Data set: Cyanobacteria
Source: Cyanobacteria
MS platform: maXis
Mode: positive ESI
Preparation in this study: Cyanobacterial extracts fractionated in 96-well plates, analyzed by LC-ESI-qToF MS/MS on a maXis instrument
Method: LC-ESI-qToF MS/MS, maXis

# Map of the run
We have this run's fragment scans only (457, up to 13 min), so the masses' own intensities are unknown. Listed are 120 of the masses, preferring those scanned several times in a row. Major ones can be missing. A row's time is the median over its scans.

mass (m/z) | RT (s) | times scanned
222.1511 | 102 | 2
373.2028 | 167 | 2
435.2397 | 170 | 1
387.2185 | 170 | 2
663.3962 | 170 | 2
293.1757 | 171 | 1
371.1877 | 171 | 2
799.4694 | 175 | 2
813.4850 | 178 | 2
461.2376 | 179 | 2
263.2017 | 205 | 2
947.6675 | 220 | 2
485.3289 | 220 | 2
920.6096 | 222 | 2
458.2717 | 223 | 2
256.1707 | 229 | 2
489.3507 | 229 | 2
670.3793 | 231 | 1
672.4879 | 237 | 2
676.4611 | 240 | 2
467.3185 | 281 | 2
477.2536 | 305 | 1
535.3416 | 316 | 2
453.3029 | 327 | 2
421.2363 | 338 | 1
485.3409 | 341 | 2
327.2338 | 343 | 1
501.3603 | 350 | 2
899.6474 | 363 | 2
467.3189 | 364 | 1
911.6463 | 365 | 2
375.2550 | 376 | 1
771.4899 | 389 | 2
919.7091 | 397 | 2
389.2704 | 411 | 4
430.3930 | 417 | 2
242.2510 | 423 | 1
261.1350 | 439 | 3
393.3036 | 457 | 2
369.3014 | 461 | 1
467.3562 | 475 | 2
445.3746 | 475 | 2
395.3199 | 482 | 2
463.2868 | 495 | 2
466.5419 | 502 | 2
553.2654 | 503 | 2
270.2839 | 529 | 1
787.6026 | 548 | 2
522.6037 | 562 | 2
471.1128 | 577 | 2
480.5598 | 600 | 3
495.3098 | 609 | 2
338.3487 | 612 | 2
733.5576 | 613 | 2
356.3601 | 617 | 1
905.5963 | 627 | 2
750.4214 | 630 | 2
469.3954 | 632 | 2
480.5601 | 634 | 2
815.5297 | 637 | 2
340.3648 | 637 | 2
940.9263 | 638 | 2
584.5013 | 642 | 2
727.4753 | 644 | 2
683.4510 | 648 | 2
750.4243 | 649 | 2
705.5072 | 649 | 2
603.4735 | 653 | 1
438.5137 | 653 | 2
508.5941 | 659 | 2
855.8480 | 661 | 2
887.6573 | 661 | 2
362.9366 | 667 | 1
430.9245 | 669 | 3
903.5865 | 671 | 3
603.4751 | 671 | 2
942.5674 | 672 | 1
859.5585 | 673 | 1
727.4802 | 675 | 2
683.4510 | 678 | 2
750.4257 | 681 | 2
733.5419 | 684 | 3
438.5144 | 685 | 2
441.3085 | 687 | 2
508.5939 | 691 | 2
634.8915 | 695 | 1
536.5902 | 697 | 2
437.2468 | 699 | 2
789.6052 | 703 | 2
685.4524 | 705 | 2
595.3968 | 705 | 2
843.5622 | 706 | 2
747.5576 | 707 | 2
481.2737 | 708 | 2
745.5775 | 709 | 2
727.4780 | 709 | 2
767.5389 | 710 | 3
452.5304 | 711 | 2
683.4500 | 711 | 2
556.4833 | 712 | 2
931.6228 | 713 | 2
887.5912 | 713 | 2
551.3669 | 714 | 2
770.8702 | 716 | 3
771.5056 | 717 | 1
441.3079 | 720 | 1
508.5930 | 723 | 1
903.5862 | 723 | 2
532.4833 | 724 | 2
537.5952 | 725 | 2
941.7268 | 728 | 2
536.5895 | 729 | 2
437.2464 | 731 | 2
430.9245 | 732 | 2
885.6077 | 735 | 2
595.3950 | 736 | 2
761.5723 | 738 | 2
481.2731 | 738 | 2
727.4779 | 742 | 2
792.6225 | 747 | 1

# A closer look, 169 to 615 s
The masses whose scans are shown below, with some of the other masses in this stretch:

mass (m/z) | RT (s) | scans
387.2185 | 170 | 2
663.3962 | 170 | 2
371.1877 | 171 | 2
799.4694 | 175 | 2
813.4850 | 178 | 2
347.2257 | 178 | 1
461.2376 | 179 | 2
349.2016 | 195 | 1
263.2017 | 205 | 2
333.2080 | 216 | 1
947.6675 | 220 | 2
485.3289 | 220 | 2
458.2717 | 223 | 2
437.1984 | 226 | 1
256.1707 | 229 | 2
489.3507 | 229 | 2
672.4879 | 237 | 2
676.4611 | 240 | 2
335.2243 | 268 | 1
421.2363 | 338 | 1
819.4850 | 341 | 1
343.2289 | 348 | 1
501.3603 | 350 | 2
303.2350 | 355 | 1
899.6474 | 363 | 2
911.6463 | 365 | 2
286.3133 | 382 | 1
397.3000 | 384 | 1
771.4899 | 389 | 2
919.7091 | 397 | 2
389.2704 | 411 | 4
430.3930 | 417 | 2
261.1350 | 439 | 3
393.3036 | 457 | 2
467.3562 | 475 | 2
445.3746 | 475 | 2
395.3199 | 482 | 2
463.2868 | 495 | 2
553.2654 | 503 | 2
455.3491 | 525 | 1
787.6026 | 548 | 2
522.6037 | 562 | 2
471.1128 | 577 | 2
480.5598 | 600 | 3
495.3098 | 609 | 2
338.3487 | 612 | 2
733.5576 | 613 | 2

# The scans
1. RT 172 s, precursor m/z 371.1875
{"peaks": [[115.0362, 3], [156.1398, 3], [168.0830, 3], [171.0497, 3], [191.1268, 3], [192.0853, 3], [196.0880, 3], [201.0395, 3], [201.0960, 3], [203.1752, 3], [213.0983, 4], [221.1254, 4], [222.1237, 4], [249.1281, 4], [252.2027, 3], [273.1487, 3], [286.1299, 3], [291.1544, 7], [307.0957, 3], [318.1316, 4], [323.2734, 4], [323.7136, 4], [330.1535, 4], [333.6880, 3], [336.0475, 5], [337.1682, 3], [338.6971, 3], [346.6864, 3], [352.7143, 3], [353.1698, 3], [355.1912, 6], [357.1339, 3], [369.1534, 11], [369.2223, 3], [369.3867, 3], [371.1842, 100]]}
Best ion formula, uncertain: C20H28NaO5+. This scan alone may not settle the call.

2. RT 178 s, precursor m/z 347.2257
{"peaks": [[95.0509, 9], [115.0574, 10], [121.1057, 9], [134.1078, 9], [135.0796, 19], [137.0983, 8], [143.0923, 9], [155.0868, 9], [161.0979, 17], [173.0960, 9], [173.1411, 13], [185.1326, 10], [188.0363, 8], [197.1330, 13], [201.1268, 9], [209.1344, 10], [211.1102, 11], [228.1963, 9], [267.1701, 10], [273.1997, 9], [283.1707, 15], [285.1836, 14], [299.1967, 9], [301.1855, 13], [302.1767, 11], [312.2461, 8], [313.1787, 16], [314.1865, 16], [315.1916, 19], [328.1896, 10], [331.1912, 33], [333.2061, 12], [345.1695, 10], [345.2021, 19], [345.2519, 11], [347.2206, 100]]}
Best ion formula, uncertain: C21H31O4+. This scan alone may not settle the call.

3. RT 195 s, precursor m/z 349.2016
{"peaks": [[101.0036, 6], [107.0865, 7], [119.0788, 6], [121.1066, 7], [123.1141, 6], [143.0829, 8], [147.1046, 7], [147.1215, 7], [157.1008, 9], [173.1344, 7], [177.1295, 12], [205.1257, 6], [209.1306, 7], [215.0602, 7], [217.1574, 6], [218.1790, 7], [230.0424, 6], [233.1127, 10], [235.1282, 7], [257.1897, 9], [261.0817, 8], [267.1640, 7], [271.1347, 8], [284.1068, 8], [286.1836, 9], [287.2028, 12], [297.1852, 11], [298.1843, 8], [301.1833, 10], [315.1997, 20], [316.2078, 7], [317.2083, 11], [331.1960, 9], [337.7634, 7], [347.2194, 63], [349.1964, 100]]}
Best ion formula, uncertain: C20H29O5+.

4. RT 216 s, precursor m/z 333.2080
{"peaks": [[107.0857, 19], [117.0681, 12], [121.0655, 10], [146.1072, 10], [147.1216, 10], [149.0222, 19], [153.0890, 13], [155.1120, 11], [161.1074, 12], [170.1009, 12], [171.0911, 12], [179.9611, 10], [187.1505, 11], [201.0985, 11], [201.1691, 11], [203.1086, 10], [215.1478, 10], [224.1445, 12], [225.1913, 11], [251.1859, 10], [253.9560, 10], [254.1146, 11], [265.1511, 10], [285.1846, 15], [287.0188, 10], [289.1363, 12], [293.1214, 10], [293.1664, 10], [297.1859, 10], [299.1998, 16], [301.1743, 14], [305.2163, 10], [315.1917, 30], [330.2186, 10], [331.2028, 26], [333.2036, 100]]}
Best ion formula, uncertain: C20H29O4+. This scan alone may not settle the call.

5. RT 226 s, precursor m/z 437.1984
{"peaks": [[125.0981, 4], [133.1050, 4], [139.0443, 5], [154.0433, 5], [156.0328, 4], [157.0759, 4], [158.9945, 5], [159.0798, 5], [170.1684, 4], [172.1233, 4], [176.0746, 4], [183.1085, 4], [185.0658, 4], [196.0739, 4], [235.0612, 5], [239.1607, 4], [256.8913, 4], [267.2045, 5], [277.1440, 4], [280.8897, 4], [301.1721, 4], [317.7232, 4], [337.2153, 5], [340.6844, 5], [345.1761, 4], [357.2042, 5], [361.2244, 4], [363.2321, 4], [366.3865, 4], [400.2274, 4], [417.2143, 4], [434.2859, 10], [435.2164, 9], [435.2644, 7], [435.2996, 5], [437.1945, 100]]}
Best ion formula, uncertain: C24H30NaO6+. Another ion of the same compound would help confirm this.

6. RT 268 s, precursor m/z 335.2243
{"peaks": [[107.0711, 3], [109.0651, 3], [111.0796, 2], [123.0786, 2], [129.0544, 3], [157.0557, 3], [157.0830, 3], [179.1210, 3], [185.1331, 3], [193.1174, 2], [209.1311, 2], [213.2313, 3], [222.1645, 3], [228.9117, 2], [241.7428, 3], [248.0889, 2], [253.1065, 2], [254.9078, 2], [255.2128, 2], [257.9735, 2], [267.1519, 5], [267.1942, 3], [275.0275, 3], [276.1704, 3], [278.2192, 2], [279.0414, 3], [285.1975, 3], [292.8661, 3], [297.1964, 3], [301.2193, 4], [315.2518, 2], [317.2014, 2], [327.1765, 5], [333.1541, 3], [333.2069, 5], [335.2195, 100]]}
Best ion formula, uncertain: C20H31O4+. This scan alone may not settle the call.

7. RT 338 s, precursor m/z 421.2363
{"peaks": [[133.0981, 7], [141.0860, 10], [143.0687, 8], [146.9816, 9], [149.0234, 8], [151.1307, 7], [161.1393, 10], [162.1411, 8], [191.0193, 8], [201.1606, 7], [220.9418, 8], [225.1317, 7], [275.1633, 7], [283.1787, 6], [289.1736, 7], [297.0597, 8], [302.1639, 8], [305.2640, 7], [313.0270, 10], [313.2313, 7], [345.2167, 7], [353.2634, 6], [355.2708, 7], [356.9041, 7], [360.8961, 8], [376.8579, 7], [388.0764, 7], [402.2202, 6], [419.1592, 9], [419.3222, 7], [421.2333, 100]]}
Best ion formula, uncertain: C18H39NaO7P+. This scan alone may not settle the call.

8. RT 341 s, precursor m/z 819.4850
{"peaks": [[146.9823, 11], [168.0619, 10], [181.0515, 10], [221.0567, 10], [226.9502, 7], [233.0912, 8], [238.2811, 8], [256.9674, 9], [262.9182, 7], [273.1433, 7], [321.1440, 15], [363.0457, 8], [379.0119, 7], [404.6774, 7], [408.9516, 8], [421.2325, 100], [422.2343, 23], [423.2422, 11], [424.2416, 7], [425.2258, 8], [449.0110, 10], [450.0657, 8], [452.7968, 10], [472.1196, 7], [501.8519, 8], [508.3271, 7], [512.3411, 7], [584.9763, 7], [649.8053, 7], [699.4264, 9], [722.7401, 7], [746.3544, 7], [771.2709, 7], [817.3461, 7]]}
Best ion formula, uncertain: C36H78NaO14P2+. This scan alone may not settle the call.

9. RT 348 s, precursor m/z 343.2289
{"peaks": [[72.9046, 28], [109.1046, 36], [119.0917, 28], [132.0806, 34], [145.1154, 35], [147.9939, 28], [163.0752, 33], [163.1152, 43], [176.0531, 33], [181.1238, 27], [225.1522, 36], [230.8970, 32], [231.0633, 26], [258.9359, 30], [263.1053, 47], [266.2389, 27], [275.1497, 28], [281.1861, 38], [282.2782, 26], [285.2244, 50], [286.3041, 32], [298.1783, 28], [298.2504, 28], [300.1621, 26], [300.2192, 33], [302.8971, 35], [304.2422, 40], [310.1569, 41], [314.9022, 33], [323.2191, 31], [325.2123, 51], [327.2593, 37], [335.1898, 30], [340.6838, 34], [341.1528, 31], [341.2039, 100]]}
Best ion formula, uncertain: C22H31O3+. This scan alone may not settle the call.

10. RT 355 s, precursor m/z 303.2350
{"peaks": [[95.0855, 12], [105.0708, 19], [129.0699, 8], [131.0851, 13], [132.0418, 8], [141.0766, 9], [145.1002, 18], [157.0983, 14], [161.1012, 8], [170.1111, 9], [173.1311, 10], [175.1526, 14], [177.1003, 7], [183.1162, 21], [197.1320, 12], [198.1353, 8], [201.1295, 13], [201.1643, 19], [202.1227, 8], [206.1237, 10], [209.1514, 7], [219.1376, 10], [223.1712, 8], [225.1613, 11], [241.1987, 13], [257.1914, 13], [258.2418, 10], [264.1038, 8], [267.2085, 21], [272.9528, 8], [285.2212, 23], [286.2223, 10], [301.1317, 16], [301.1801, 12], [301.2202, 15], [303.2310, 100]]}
Best ion formula, uncertain: C20H31O2+. This scan alone may not settle the call.

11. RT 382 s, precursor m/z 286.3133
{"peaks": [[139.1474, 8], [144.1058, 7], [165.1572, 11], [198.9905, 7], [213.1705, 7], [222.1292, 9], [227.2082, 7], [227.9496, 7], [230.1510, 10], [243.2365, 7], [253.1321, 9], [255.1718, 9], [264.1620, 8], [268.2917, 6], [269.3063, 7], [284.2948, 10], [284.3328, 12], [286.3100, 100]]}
Best ion formula, uncertain: C18H40NO+. This scan alone may not settle the call.

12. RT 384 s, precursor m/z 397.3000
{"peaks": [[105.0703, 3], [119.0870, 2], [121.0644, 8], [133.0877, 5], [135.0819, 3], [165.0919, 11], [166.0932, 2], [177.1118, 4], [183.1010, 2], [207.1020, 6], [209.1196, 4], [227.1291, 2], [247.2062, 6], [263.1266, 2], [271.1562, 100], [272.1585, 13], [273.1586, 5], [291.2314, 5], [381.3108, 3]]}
Tentatively CCCCCCC(C)(C)c1ccc(OCCOCCOCCOCCO)cc1 or a related isomer (C23H40O5, [M+H]+).
Peaks: 291.2314 = C19H31O2+ | 271.1562 = C14H23O5+ | 247.2062 = C17H27O+ | 207.1020 = C12H15O3+ | 165.0919 = C10H13O2+ | 121.0644 = C8H9O+
Ranked candidates for C23H40O5 [M+H]+: CCCCCCC(C)(C)c1ccc(OCCOCCOCCOCCO)cc1 (0.38) | CCCC(C)(CC(C)C)c1ccc(OCCOCCOCCOCCO)cc1 (0.05) | CCC(C)CCC(CC)c1ccc(OCCOCCOCCOCCO)cc1 (0.04) | something else (0.53)

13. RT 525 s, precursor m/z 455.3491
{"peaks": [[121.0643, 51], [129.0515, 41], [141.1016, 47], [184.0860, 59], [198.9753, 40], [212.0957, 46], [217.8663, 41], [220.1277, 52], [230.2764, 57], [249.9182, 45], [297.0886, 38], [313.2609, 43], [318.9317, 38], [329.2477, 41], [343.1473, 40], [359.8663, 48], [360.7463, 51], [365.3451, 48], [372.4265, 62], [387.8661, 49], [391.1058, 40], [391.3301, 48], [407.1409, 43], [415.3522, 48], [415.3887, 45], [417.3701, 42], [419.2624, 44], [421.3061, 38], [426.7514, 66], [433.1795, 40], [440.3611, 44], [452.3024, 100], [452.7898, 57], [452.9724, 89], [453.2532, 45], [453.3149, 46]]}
Best ion formula, uncertain: C30H47O3+. This scan alone may not settle the call.

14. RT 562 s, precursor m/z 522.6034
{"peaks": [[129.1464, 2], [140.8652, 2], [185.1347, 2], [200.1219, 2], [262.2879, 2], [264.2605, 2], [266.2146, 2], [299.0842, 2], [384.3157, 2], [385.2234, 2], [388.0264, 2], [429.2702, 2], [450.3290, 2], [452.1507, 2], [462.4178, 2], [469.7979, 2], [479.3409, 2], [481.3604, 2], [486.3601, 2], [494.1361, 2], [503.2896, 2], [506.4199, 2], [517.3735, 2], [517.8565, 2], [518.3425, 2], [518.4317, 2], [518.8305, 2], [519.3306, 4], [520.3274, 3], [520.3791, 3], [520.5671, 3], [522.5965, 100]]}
Best ion formula, uncertain: C36H76N+. This scan alone may not settle the call.

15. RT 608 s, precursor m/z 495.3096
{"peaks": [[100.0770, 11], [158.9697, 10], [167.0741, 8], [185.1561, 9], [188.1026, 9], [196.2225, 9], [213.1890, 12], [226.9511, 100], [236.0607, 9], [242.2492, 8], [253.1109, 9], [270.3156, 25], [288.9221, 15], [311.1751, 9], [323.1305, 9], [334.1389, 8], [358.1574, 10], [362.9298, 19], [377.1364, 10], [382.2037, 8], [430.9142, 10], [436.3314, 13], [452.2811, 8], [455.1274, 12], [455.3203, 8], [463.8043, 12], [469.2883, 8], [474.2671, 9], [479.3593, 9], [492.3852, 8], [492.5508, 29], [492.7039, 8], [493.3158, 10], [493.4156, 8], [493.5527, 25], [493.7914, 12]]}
Best ion formula, uncertain: C29H44NaO5+. Another ion of the same compound would help confirm this.

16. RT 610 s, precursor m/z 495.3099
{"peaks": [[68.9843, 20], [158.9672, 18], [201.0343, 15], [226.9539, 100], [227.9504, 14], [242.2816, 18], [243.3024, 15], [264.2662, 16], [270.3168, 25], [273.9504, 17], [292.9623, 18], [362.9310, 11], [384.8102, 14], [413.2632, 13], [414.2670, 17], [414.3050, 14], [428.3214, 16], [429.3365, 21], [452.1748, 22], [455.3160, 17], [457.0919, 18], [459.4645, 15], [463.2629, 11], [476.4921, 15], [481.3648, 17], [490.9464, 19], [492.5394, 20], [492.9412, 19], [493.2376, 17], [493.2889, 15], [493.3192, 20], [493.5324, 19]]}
Best ion formula, uncertain: C29H44NaO5+. Another ion of the same compound would help confirm this.

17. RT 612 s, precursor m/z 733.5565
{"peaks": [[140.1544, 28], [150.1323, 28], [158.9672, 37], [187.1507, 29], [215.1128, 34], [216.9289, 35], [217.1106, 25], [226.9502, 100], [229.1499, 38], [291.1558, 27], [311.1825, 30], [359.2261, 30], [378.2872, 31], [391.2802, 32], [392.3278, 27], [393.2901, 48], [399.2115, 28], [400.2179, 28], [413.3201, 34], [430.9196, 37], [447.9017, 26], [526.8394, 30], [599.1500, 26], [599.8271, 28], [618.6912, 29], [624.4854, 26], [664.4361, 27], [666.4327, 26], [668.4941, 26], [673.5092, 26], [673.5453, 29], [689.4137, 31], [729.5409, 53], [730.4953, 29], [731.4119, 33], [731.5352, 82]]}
Best ion formula, uncertain: C40H79NO8P+. What was isolated is the M+1 isotope of that ion.

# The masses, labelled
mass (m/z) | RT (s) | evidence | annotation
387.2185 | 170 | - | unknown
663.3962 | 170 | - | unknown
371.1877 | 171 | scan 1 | tentatively C20H28NaO5+
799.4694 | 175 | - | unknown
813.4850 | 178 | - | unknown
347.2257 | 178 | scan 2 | tentatively C21H31O4+
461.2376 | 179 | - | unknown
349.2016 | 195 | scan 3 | tentatively C20H29O5+
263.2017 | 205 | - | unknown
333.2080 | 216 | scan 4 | tentatively C20H29O4+
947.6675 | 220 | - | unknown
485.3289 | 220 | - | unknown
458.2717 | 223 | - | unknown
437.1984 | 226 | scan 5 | tentatively C24H30NaO6+
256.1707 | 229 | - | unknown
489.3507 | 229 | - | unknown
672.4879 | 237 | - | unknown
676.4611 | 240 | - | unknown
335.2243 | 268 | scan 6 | tentatively C20H31O4+
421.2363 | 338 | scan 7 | tentatively C18H39NaO7P+
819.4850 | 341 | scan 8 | tentatively C36H78NaO14P2+
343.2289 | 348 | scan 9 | tentatively C22H31O3+
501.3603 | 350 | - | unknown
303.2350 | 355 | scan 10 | tentatively C20H31O2+
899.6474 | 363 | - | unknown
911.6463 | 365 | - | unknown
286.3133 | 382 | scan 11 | tentatively C18H40NO+
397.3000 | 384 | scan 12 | tentatively CCCCCCC(C)(C)c1ccc(OCCOCCOCCOCCO)cc1 or an isomer, C23H40O5 [M+H]+, usually a lab contaminant
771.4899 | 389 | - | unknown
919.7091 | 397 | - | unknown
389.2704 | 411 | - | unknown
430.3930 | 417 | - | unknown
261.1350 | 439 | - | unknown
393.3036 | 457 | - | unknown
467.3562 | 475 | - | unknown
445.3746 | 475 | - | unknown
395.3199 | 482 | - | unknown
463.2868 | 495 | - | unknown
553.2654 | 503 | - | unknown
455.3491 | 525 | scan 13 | tentatively C30H47O3+
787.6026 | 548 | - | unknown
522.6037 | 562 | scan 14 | tentatively C36H76N+
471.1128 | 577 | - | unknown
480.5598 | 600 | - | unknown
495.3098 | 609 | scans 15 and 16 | tentatively C29H44NaO5+
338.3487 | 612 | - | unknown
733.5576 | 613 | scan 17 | perhaps an isotope peak of C40H79NO8P+